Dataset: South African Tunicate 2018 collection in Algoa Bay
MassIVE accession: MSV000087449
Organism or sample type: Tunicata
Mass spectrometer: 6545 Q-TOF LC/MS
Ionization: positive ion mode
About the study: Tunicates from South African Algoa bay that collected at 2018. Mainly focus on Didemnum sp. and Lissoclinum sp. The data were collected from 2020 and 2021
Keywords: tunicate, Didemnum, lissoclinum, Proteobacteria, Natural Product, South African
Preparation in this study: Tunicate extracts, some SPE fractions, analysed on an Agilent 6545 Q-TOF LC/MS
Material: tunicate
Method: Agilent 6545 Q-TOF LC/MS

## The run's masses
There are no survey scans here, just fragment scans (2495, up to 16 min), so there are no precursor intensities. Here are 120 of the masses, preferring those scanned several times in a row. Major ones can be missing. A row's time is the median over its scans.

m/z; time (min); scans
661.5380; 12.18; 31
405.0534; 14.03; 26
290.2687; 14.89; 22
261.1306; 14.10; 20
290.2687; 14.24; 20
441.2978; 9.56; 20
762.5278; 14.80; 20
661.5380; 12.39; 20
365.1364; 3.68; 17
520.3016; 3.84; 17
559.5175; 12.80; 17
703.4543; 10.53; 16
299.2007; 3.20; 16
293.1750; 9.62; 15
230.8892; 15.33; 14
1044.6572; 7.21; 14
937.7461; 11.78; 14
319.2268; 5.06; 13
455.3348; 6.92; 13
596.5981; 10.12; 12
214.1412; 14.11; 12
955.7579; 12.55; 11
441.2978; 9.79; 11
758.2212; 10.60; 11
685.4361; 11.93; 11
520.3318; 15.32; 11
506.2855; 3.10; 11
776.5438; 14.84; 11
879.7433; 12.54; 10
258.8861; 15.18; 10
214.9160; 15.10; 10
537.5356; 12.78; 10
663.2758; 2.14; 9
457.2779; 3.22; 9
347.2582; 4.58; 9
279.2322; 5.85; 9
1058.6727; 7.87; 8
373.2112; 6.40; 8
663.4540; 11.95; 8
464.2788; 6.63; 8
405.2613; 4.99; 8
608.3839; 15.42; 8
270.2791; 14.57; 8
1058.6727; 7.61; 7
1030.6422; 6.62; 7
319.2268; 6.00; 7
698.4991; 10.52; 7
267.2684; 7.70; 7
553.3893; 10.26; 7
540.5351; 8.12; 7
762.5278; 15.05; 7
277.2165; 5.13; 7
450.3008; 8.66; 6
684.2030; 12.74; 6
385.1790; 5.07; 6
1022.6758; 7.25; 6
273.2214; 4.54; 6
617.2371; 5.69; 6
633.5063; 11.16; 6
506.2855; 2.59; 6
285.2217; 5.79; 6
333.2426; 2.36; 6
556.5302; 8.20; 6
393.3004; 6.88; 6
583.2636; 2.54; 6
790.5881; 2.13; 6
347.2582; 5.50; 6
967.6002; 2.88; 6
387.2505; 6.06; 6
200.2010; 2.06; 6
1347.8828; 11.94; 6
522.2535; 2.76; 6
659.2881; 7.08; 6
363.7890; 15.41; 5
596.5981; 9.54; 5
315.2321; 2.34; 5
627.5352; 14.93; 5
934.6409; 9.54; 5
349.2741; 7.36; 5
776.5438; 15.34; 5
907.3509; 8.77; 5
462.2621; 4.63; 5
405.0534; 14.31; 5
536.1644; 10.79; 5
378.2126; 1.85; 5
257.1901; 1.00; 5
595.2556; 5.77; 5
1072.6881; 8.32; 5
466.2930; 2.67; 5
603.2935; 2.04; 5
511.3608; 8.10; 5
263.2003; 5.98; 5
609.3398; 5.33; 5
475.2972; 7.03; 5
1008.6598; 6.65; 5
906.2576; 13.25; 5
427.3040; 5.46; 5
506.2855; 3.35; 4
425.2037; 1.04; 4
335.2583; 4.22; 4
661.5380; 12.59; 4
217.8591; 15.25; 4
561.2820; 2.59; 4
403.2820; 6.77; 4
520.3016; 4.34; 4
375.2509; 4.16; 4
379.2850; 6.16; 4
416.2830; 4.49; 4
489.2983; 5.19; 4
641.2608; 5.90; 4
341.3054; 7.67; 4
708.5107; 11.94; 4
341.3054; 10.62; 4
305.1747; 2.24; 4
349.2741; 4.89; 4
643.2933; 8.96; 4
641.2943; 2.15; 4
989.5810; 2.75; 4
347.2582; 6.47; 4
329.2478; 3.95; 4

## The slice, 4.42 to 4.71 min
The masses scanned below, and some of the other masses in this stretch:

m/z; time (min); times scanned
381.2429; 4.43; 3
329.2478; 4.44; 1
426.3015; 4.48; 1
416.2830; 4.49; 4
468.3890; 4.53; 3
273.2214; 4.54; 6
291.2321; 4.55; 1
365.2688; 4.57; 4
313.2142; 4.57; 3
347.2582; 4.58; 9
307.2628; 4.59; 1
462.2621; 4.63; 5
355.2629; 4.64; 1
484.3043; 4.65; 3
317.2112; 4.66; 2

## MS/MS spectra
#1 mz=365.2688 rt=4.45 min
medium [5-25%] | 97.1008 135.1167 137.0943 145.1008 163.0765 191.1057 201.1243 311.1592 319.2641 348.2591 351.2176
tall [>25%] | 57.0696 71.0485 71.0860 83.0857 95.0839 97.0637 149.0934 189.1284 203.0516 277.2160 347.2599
Composition C22H37O4+; not identified further.

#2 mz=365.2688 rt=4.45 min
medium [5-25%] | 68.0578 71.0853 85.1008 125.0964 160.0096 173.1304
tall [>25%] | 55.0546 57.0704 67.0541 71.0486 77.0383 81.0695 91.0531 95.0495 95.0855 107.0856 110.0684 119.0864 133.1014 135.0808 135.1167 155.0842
C22H37O4+; most likely C22H36O4 as [M+H]+. No structure assigned. Confidence 0.95.
Annotated peaks:
135.1167 C10H15+
135.0808 C9H11O+
133.1014 C10H13+
125.0964 C8H13O+
119.0864 C9H11+
107.0856 C8H11+
95.0855 C7H11+
95.0495 C6H7O+
85.1008 C6H13+
81.0695 C6H9+
77.0383 C6H5+
71.0853 C5H11+
71.0486 C4H7O+
67.0541 C5H7+
57.0704 C4H9+
55.0546 C4H7+

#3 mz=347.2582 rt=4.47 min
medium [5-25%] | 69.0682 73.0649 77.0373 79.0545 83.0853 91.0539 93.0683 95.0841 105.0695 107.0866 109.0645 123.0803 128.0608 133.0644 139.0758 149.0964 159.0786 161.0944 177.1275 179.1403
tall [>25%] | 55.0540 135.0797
Composition C22H35O3+; not identified further. Confidence 1.00.
Annotated peaks:
177.1275 C12H17O+
149.0964 C10H13O+
139.0758 C8H11O2+
135.0797 C9H11O+
133.0644 C9H9O+
123.0803 C8H11O+
109.0645 C7H9O+
105.0695 C8H9+
91.0539 C7H7+
83.0853 C6H11+
79.0545 C6H7+
73.0649 C4H9O+
55.0540 C4H7+
Ranked candidates:
misoprostol, CCCCC(C)(O)CC=CC1C(O)CC(=O)C1CCCCCCC(=O)OC as [M+H-2H2O]+ (0.09)
CCCCC(C)(O)CC=CC1C=CC(=O)C1CCCCCCC(=O)OC as [M+H-H2O]+ (0.07)
CCOCC12C(=CC(=O)CC1C)CCC1C3CCC(O)C3(C)CCC12 as [M+H]+ (0.06)
something else (0.78)

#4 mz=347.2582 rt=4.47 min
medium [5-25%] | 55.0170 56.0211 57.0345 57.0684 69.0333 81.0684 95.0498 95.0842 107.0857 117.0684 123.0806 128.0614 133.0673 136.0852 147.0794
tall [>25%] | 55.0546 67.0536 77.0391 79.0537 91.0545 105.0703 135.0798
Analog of Dihydrotestosterone (CC12CCC3C(CCC4CC(=O)CCC43C)C1CCC2O); mass difference +56.0262, +C3H4O. So [M+H]+ of C22H34O3. The link is tentative.
Annotated peaks:
147.0794 C10H11O+
135.0798 C9H11O+
128.0614 C10H8+•
123.0806 C8H11O+
107.0857 C8H11+
105.0703 C8H9+
91.0545 C7H7+
79.0537 C6H7+
77.0391 C6H5+
67.0536 C5H7+
55.0546 C4H7+
55.0170 C3H3O+

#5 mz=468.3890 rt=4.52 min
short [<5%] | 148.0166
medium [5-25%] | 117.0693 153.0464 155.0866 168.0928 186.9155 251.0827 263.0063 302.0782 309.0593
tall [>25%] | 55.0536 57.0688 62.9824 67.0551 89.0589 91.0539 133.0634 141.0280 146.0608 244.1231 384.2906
Composition C24H54NO7+; not identified further. This scan alone may not settle the call.

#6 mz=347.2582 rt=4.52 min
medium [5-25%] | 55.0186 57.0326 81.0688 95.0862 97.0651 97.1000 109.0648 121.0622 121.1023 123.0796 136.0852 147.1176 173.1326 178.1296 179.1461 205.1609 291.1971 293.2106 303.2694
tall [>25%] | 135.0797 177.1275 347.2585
Composition C22H35O3+; not identified further. Confidence 0.97.
Annotated peaks:
347.2585 C22H35O3+ (precursor)
303.2694 C21H35O+
293.2106 C18H29O3+
177.1275 C12H17O+
173.1326 C13H17+
147.1176 C11H15+
135.0797 C9H11O+
123.0796 C8H11O+
109.0648 C7H9O+
97.0651 C6H9O+
95.0862 C7H11+
57.0326 C3H5O+
55.0186 C3H3O+

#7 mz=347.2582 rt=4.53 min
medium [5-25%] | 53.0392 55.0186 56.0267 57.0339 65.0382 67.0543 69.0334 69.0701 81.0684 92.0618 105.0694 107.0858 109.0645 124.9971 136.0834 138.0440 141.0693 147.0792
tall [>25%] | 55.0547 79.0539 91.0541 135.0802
C22H35O3+; most likely C22H34O3 as [M+H]+. No structure assigned. Confidence 0.79.
Annotated peaks:
141.0693 C11H9+
135.0802 C9H11O+
109.0645 C7H9O+
107.0858 C8H11+
105.0694 C8H9+
91.0541 C7H7+
79.0539 C6H7+
69.0701 C5H9+
69.0334 C4H5O+
67.0543 C5H7+
65.0382 C5H5+
57.0339 C3H5O+
55.0547 C4H7+
55.0186 C3H3O+
53.0392 C4H5+

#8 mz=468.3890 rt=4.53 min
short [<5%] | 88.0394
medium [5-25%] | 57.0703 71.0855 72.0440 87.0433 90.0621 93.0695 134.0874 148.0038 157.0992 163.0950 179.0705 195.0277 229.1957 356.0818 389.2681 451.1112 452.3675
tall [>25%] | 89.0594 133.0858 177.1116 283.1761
Ion formula probably C24H54NO7+. Confidence 0.68.
Annotated peaks:
283.1761 C12H27O7+
229.1957 C17H25+
93.0695 C7H9+
87.0433 C4H7O2+
71.0855 C5H11+
57.0703 C4H9+
Ranked candidates for C24H50O7 [M+NH4]+:
Hexaethylene glycol monododecyl ether, CCCCCCCCCCCCOCCOCCOCCOCCOCCOCCO (0.29)
something else (0.71)

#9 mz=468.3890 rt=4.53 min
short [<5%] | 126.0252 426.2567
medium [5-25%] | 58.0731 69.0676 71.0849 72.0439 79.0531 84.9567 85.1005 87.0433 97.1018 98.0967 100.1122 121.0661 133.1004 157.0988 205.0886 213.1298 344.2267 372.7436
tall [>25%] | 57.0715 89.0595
Ion formula probably C24H54NO7+. Confidence 0.63.
Annotated peaks:
133.1004 C10H13+
97.1018 C7H13+
87.0433 C4H7O2+
85.1005 C6H13+
71.0849 C5H11+
Ranked candidates for C24H50O7 [M+NH4]+:
Hexaethylene glycol monododecyl ether, CCCCCCCCCCCCOCCOCCOCCOCCOCCOCCO (0.38)
CCCCCCCCCCCCCOCC(O)COCCOCCOCCOCCO (0.03)
something else (0.59)

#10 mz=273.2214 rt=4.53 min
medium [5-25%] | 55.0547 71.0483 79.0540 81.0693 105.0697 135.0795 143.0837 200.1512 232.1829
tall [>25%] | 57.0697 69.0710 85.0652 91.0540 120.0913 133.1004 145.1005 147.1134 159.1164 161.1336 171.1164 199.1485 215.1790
C19H29O+; most likely C19H28O as [M+H]+. No structure assigned. Confidence 0.86.
Annotated peaks:
232.1829 C16H24O+•
215.1790 C16H23+
199.1485 C15H19+
171.1164 C13H15+
159.1164 C12H15+
145.1005 C11H13+
135.0795 C9H11O+
133.1004 C10H13+
105.0697 C8H9+
91.0540 C7H7+
85.0652 C5H9O+
81.0693 C6H9+
79.0540 C6H7+
71.0483 C4H7O+
57.0697 C4H9+
55.0547 C4H7+

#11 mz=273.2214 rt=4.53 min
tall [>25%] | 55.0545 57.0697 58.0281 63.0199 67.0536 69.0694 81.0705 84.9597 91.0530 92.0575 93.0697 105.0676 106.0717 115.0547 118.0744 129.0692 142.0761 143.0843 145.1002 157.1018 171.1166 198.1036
Low-mass fragments fit 171.1166 C13H15+, 157.1018 C12H13+, 145.1002 C11H13+, 129.0692 C10H9+, 115.0547 C9H7+, 93.0697 C7H9+, 81.0705 C6H9+, 69.0694 C5H9+, 67.0536 C5H7+, 58.0281 C2H4NO+, 57.0697 C4H9+, 55.0545 C4H7+.

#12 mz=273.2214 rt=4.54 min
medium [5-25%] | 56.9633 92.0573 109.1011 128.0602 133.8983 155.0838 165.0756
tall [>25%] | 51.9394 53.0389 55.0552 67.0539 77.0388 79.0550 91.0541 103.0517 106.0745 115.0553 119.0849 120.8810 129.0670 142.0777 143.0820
Composition C19H29O+; not identified further.

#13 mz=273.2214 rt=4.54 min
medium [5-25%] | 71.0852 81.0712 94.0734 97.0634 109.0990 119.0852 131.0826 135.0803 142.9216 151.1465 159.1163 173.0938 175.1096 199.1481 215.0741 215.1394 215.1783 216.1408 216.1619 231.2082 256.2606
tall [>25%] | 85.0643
Composition C19H29O+; not identified further. Confidence 0.97.
Annotated peaks:
215.1783 C16H23+
199.1481 C15H19+
159.1163 C12H15+
135.0803 C9H11O+
119.0852 C9H11+
85.0643 C5H9O+
71.0852 C5H11+

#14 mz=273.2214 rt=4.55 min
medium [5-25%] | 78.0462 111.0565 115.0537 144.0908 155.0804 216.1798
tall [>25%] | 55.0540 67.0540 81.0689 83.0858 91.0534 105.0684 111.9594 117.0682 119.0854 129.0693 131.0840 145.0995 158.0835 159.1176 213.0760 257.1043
Composition C19H29O+; not identified further. Much of the strong signal is not assigned to this ion.

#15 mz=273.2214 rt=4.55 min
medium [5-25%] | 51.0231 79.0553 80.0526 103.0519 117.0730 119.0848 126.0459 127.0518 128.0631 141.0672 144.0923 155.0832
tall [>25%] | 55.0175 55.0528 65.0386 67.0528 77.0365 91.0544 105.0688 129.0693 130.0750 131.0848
Composition C19H29O+; not identified further. Confidence 0.99.
Annotated peaks:
144.0923 C11H12+•
131.0848 C10H11+
129.0693 C10H9+
119.0848 C9H11+
105.0688 C8H9+
91.0544 C7H7+
65.0386 C5H5+
55.0175 C3H3O+
51.0231 C4H3+

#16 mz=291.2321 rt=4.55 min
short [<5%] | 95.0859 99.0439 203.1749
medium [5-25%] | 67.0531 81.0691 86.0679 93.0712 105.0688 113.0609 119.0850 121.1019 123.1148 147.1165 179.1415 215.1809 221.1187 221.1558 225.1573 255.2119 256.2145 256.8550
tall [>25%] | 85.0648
C19H31O2+; most likely C19H30O2 as [M+H]+. No structure assigned. Confidence 0.75.
Annotated peaks:
255.2119 C19H27+
147.1165 C11H15+
121.1019 C9H13+
119.0850 C9H11+
105.0688 C8H9+
99.0439 C5H7O2+
95.0859 C7H11+
85.0648 C5H9O+
81.0691 C6H9+

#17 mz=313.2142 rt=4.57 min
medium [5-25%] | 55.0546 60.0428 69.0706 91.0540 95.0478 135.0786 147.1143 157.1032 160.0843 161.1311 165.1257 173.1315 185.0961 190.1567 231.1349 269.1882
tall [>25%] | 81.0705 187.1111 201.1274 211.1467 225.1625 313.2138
Elutes with scan 16, and the two masses fit one molecule, C19H30O2, as [M+H]+ there and [M+Na]+ here. The ion is then C19H30NaO2+.
Annotated peaks:
313.2138 C19H30NaO2+ (precursor)
269.1882 C17H26NaO+
231.1349 C13H20NaO2+
201.1274 C14H17O+
187.1111 C13H15O+
173.1315 C13H17+
165.1257 C9H18NaO+
135.0786 C7H12NaO+
91.0540 C7H7+
81.0705 C6H9+
69.0706 C5H9+
55.0546 C4H7+

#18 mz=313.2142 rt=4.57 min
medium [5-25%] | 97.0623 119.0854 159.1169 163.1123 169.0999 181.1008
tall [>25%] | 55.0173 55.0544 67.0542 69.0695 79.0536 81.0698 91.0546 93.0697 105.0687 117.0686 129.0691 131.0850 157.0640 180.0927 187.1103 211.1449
Appears at about the same time as scan 16, and the two masses fit one molecule, C19H30O2, as [M+H]+ there and [M+Na]+ here. So this ion is probably C19H30NaO2+.
Annotated peaks:
163.1123 C11H15O+
159.1169 C12H15+
131.0850 C10H11+
129.0691 C10H9+
119.0854 C9H11+
97.0623 C4H10NaO+
93.0697 C7H9+
91.0546 C7H7+
81.0698 C6H9+
79.0536 C6H7+
69.0695 C5H9+
67.0542 C5H7+
55.0544 C4H7+
55.0173 C3H3O+
Ranked candidates for C19H30O2 [M+Na]+:
androst-5-en-3beta,17beta-diol, CC12CCC(O)CC1=CCC1C2CCC2(C)C(O)CCC12 (0.09)
Dihydrotestosterone, CC12CCC3C(CCC4CC(=O)CCC43C)C1CCC2O (0.07)
Androsterone, CC12CCC3C(CCC4CC(O)CCC43C)C1CCC2=O (0.06)
4-Androstenediol, CC12CCC(O)C=C1CCC1C2CCC2(C)C(O)CCC12 (0.03)
something else (0.75)

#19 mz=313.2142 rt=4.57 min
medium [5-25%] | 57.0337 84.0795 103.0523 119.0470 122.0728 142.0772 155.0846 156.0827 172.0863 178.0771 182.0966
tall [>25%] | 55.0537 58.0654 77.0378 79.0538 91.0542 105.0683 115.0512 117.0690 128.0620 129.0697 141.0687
Elutes with scan 16, and the two masses fit one molecule, C19H30O2, as [M+H]+ there and [M+Na]+ here. Without that clue: Low-mass fragments fit 172.0863 C10H10N3+, 155.0846 C12H11+, 129.0697 C10H9+, 117.0690 C9H9+, 91.0542 C7H7+, 79.0538 C6H7+, 77.0378 C6H5+, 58.0654 C3H8N+, 57.0337 C3H5O+, 55.0537 C4H7+.

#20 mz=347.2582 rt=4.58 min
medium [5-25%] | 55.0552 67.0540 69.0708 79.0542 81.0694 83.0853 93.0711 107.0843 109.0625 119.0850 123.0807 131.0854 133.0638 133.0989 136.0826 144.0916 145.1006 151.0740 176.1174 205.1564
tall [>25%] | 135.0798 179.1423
Composition C22H35O3+; not identified further. Confidence 1.00.
Annotated peaks:
179.1423 C12H19O+
145.1006 C11H13+
135.0798 C9H11O+
133.0638 C9H9O+
131.0854 C10H11+
123.0807 C8H11O+
119.0850 C9H11+
83.0853 C6H11+
81.0694 C6H9+
79.0542 C6H7+
69.0708 C5H9+
67.0540 C5H7+

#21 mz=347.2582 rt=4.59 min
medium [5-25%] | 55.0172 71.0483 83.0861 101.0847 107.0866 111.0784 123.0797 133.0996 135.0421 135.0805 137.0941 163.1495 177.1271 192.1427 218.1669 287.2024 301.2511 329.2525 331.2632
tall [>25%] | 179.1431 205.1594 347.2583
Composition C22H35O3+; not identified further.

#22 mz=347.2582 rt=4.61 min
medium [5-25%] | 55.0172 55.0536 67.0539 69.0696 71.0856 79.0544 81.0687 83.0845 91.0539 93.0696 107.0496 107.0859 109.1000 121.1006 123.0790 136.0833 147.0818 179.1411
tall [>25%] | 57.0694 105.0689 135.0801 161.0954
C22H35O3+; most likely C22H34O3 as [M+H]+. No structure assigned. Confidence 0.71.
Annotated peaks:
161.0954 C11H13O+
135.0801 C9H11O+
121.1006 C9H13+
107.0859 C8H11+
107.0496 C7H7O+
105.0689 C8H9+
93.0696 C7H9+
91.0539 C7H7+
83.0845 C6H11+
79.0544 C6H7+
71.0856 C5H11+
69.0696 C5H9+
67.0539 C5H7+
57.0694 C4H9+
55.0536 C4H7+
55.0172 C3H3O+

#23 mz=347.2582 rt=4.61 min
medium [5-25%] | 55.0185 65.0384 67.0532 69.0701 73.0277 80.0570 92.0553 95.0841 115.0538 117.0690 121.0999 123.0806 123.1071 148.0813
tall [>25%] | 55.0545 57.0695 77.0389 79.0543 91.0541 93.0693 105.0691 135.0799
C22H35O3+; most likely C22H34O3 as [M+H]+. No structure assigned. Confidence 0.78.
Annotated peaks:
135.0799 C9H11O+
123.0806 C8H11O+
117.0690 C9H9+
115.0538 C9H7+
105.0691 C8H9+
93.0693 C7H9+
91.0541 C7H7+
79.0543 C6H7+
77.0389 C6H5+
73.0277 C3H5O2+
69.0701 C5H9+
67.0532 C5H7+
65.0384 C5H5+
57.0695 C4H9+
55.0545 C4H7+
55.0185 C3H3O+

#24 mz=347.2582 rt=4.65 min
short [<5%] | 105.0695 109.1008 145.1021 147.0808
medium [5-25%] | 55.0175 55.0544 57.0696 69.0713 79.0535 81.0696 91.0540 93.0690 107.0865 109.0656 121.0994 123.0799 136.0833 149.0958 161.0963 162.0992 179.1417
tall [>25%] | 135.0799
C22H35O3+; most likely C22H34O3 as [M+H]+. No structure assigned. Confidence 0.72.
Annotated peaks:
161.0963 C11H13O+
149.0958 C10H13O+
147.0808 C10H11O+
135.0799 C9H11O+
123.0799 C8H11O+
109.0656 C7H9O+
107.0865 C8H11+
105.0695 C8H9+
93.0690 C7H9+
91.0540 C7H7+
81.0696 C6H9+
79.0535 C6H7+
57.0696 C4H9+
55.0544 C4H7+
55.0175 C3H3O+

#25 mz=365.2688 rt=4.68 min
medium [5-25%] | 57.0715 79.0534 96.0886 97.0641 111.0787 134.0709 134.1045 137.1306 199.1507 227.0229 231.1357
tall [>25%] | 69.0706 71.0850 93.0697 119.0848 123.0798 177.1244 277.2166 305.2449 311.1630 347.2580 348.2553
Composition C22H37O4+; not identified further.

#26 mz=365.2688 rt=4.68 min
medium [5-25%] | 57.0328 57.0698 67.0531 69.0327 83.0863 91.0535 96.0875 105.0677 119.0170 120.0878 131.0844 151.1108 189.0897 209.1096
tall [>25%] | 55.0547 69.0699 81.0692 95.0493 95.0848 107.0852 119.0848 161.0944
Composition C22H37O4+; not identified further. Confidence 0.99.
Annotated peaks:
151.1108 C10H15O+
119.0848 C9H11+
107.0852 C8H11+
95.0848 C7H11+
95.0493 C6H7O+
91.0535 C7H7+
83.0863 C6H11+
81.0692 C6H9+
69.0699 C5H9+
69.0327 C4H5O+
57.0698 C4H9+
57.0328 C3H5O+
55.0547 C4H7+

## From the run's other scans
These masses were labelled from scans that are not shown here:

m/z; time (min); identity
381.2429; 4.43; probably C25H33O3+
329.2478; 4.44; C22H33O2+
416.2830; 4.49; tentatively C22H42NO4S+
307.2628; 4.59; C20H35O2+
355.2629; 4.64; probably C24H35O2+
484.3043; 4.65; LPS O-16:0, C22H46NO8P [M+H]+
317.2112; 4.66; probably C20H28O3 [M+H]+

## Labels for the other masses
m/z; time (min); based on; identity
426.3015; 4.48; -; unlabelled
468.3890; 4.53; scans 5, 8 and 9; probably C24H54NO7+
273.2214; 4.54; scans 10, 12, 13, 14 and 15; probably C19H28O [M+H]+
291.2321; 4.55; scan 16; probably C19H30O2 [M+H]+
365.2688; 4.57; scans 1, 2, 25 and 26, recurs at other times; probably C22H36O4 [M+H]+ (perhaps background, or a peak's tail)
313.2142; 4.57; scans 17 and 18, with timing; probably [M+Na]+ of the molecule that gives 291.2321 (C19H30O2)
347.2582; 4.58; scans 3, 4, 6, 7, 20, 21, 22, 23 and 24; probably C22H34O3 [M+H]+
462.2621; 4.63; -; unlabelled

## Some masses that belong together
- At 4.55 min, 2 masses probably come from one molecule, C19H30O2: 291.2321 [M+H]+ and 313.2142 [M+Na]+.